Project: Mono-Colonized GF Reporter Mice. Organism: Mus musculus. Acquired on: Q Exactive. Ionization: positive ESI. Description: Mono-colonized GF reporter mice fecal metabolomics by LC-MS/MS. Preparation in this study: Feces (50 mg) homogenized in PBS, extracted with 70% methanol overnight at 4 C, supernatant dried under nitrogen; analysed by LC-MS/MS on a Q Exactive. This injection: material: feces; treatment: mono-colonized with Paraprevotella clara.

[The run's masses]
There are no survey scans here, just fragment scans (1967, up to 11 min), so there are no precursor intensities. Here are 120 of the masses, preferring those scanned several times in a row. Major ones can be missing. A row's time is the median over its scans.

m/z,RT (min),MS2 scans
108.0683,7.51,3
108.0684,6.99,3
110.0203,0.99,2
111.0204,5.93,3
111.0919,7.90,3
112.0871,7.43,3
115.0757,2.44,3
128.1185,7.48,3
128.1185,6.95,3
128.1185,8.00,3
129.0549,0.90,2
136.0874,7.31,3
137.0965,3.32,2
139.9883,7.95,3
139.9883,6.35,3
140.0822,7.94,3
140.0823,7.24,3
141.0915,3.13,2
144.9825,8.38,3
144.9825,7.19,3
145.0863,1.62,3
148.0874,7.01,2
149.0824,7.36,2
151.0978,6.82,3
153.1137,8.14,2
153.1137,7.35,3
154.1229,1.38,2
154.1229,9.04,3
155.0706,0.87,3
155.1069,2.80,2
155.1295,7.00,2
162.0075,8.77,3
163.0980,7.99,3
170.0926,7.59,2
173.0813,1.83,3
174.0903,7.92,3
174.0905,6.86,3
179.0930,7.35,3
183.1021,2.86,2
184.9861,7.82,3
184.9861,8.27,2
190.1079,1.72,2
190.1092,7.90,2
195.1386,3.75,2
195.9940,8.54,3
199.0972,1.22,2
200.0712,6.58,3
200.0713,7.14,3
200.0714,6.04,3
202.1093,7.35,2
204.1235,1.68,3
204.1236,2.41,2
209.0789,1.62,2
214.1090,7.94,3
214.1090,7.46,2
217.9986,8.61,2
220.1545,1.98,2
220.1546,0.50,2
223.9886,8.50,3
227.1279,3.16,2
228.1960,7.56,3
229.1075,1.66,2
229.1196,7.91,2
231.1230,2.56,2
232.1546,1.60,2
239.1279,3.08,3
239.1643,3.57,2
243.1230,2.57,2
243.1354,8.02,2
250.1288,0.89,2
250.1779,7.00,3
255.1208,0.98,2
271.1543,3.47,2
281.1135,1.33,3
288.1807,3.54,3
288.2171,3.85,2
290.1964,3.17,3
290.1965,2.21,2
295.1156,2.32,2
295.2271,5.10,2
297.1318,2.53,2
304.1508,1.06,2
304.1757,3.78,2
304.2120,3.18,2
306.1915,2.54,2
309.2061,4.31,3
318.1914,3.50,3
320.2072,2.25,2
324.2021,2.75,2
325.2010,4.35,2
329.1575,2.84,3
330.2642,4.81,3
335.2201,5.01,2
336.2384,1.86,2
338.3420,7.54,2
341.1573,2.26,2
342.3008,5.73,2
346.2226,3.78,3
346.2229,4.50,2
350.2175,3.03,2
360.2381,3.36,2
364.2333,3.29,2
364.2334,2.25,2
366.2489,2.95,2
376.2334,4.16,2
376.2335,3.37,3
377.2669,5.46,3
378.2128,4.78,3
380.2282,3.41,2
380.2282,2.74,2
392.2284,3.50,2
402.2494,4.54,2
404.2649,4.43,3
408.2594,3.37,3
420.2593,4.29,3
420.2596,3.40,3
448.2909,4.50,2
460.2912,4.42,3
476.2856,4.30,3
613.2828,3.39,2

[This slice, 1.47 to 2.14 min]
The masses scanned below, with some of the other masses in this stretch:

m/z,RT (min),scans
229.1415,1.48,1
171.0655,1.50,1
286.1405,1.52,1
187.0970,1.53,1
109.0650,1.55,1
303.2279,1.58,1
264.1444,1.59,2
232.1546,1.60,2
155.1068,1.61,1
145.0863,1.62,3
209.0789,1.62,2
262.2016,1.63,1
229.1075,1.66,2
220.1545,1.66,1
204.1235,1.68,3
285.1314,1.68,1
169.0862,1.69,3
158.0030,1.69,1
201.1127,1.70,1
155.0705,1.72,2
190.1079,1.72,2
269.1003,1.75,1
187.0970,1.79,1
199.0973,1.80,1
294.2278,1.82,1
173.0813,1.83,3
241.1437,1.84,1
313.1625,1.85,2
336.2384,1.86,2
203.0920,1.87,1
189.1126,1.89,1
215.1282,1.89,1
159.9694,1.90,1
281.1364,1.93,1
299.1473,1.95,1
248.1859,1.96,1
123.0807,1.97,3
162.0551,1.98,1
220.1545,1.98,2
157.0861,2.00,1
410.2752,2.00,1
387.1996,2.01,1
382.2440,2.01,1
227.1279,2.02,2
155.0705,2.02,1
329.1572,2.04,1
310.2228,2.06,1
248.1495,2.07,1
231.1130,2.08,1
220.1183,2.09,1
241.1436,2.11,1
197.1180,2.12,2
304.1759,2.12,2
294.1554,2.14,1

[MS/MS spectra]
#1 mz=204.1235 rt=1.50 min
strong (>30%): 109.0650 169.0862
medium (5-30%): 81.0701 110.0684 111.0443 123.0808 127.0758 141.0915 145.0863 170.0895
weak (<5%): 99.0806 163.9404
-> Likely formula C9H14O4 ([M+NH4]+, ion C9H18NO4+). Confidence 0.96.
Possible structures for C9H14O4 [M+NH4]+ (probability): 3-(2,2-dimethyl-5-oxooxolan-3-yl)propanoic acid, CC1(C)OC(=O)CC1CCC(=O)O (0.06); 3-hydroxy-5,5-dimethyl-3-(2-oxopropyl)oxolan-2-one, CC(=O)CC1(O)CC(C)(C)OC1=O (0.04); other (0.90)

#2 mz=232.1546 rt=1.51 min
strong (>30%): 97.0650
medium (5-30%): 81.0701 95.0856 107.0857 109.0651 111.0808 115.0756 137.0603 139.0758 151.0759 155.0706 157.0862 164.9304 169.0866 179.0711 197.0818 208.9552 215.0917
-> Likely formula C11H18O4 ([M+NH4]+, ion C11H22NO4+). Confidence 0.96.

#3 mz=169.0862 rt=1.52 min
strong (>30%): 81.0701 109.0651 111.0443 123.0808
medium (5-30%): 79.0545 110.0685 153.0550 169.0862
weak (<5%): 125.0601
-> Ion formula C9H13O3+; adduct and structure open. Confidence 1.00.

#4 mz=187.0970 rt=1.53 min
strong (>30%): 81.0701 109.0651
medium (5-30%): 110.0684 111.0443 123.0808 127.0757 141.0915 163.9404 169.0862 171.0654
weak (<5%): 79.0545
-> Ion formula C9H15O4+; adduct and structure open. Confidence 0.96.

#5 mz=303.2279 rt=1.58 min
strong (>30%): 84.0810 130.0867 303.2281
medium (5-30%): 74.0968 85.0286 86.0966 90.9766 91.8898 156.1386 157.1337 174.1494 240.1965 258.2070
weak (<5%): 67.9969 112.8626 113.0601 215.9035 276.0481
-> Likely formula C15H30N2O4 ([M+H]+, ion C15H31N2O4+). Confidence 0.90. Likely class: Carboxylic acids and derivatives.
Possible structures for C15H30N2O4 [M+H]+ (probability): CCCCCCC(O)CC(=O)NC(CCCCN)C(=O)O (in silico) (0.14); 3-hydroxydecanoyl ornithine, CCCCCCCC(O)CC(=O)NC(CCCN)C(=O)O (0.11); other (0.75)

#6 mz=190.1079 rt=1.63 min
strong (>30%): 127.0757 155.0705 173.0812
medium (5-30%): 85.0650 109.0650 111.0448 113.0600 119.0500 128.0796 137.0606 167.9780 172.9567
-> Ion formula C8H16NO4+; adduct and structure open. Confidence 1.00.

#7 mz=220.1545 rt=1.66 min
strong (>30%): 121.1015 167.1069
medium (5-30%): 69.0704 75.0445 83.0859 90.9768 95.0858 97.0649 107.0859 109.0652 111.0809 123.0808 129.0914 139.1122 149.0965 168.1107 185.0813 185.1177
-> Likely formula C10H18O4 ([M+NH4]+, ion C10H22NO4+). Confidence 0.98.

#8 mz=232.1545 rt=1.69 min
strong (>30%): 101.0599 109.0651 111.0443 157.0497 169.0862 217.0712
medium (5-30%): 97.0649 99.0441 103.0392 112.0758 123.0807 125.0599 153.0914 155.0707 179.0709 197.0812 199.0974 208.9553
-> Ion formula C11H22NO4+; adduct and structure open. Confidence 0.91.

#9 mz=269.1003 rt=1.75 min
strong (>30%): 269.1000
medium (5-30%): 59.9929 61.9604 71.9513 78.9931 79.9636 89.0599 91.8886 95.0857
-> Best ion formula, uncertain: C11H18NaO6+. This scan alone may not settle the call.

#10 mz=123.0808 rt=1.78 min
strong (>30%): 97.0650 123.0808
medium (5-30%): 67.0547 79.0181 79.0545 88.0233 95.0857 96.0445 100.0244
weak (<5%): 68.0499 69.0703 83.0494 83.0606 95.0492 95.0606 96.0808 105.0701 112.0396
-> Ion formula C8H11O+; adduct and structure open. Confidence 1.00.

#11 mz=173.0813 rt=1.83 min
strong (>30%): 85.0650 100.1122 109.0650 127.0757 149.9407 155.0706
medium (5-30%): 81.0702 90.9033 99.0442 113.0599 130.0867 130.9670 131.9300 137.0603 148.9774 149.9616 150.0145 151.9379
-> Likely formula C8H12O4 ([M+H]+, ion C8H13O4+). Confidence 0.94.

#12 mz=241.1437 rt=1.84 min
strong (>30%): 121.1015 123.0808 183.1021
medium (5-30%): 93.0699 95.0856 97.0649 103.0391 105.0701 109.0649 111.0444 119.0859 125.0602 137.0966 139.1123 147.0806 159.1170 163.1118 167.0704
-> Likely formula C13H20O4 ([M+H]+, ion C13H21O4+). Confidence 0.91.

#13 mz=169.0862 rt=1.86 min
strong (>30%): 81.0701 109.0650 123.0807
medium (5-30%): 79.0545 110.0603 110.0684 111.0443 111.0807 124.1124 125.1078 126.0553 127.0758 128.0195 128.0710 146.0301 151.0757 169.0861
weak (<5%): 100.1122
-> Ion formula C9H13O3+; adduct and structure open. Confidence 1.00.

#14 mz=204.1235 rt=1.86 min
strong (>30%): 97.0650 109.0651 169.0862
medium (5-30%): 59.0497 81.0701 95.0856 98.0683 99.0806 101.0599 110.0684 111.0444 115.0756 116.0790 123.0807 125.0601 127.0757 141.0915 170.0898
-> Likely formula C9H14O4 ([M+NH4]+, ion C9H18NO4+). Confidence 0.98.

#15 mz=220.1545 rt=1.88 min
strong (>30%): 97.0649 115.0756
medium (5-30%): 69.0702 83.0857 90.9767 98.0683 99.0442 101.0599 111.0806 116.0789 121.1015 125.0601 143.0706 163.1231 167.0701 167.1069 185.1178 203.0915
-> Likely formula C10H18O4 ([M+NH4]+, ion C10H22NO4+). Confidence 0.99.

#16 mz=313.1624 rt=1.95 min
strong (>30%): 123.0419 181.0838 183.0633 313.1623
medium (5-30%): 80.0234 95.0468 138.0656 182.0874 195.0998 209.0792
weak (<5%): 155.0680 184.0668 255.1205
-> Likely formula C14H26O6 ([M+Na]+, ion C14H26NaO6+). Confidence 0.88.

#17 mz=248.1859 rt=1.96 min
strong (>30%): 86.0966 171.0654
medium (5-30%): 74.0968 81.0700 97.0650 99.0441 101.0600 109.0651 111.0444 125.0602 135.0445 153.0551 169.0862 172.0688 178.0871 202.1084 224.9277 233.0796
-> Best ion formula, uncertain: C12H26NO4+. The call may need more than this one scan.

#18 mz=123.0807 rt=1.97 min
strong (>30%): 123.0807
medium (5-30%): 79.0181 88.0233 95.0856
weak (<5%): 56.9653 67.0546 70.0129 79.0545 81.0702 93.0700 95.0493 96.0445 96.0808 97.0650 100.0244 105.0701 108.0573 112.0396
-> Ion formula C8H11O+; adduct and structure open. Confidence 1.00.

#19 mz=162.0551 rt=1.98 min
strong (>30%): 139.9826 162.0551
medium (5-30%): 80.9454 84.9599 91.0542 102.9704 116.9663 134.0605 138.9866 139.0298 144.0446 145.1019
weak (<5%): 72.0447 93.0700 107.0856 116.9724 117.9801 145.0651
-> Best ion formula, uncertain: C9H8NO2+.

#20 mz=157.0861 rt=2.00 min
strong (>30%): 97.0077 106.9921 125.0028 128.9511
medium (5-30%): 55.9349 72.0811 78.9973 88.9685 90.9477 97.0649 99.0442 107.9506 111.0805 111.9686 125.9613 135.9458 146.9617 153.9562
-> Best ion formula, uncertain: C8H13O3+. Some main peaks are unassigned, so the spectrum may be mixed.

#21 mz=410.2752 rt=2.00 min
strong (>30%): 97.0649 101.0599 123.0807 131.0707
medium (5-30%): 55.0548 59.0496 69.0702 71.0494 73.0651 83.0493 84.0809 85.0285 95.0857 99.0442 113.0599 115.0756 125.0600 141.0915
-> Likely formula C19H36O8 ([M+NH4]+, ion C19H40NO8+). Confidence 0.81.

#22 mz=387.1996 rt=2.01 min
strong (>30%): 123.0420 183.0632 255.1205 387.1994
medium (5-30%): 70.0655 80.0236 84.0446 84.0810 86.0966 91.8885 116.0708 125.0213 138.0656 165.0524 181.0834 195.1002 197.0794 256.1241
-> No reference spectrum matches. No confident formula. Fragments with one fitting formula: 116.0708 C5H10NO2+, 86.0966 C5H12N+, 84.0810 C5H10N+, 84.0446 C4H6NO+, 70.0655 C4H8N+.

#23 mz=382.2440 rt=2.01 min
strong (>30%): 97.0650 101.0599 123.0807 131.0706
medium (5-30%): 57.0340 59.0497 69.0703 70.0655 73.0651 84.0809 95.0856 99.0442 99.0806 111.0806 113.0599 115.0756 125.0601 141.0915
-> Likely formula C17H32O8 ([M+NH4]+, ion C17H36NO8+). Confidence 0.78.

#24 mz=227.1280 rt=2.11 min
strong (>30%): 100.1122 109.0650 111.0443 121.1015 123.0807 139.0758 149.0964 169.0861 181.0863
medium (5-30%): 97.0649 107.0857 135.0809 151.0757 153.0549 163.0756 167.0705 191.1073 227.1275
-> Likely formula C12H18O4 ([M+H]+, ion C12H19O4+). Confidence 0.94.

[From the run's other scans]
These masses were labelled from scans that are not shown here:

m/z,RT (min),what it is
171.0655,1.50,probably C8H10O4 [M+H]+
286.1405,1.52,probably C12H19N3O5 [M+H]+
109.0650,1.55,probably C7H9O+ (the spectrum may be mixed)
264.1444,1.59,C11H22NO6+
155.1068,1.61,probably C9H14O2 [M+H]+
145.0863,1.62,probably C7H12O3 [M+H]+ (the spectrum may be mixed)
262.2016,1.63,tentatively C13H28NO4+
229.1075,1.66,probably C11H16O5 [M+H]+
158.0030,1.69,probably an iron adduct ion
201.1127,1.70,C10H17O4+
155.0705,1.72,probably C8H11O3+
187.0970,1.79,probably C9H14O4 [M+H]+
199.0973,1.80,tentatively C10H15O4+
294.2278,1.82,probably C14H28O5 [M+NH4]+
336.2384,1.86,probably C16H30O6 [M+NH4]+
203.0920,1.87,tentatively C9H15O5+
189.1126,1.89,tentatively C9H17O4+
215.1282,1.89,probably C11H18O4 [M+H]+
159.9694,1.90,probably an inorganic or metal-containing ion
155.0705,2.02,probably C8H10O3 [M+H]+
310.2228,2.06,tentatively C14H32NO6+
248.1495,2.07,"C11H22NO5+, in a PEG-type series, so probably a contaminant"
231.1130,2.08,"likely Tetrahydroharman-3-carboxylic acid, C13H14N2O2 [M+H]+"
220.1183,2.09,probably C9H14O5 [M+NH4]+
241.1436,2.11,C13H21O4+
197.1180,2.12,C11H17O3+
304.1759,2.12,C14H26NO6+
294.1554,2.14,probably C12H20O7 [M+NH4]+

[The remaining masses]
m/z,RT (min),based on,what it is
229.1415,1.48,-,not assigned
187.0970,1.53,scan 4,C9H15O4+
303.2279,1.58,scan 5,probably C15H30N2O4 [M+H]+
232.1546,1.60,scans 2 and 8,probably C11H18O4 [M+NH4]+
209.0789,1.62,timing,probably [M+Na]+ of the molecule that gives 204.1235 (C9H14O4)
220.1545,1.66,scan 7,probably C10H18O4 [M+NH4]+
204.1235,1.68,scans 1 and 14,probably C9H14O4 [M+NH4]+
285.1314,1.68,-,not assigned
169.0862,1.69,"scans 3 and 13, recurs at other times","C9H13O3+ (perhaps background, or a peak's tail)"
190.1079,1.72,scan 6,C8H16NO4+
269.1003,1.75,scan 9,tentatively C11H18NaO6+
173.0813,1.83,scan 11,probably C8H12O4 [M+H]+
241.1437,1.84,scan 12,probably C13H20O4 [M+H]+
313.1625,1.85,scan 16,probably C14H26O6 [M+Na]+
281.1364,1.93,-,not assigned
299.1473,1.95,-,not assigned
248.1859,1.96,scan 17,tentatively C12H26NO4+
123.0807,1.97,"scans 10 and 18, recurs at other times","C8H11O+ (perhaps background, or a peak's tail)"
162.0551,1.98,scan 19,tentatively C9H8NO2+
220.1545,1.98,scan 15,probably C10H18O4 [M+NH4]+
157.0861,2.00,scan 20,tentatively C8H13O3+ (the spectrum may be mixed)
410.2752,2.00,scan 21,probably C19H36O8 [M+NH4]+
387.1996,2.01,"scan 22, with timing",probably [M+Na]+ of the molecule that gives 382.2440 (C17H32O8)
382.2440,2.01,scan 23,probably C17H32O8 [M+NH4]+
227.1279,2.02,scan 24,probably C12H18O4 [M+H]+
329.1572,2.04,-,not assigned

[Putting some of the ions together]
- At 1.68 min, 2 masses probably come from one molecule, C9H14O4: 204.1235 [M+NH4]+ and 209.0789 [M+Na]+.
- At 2.01 min, 2 masses probably come from one molecule, C17H32O8: 382.2440 [M+NH4]+ and 387.1996 [M+Na]+.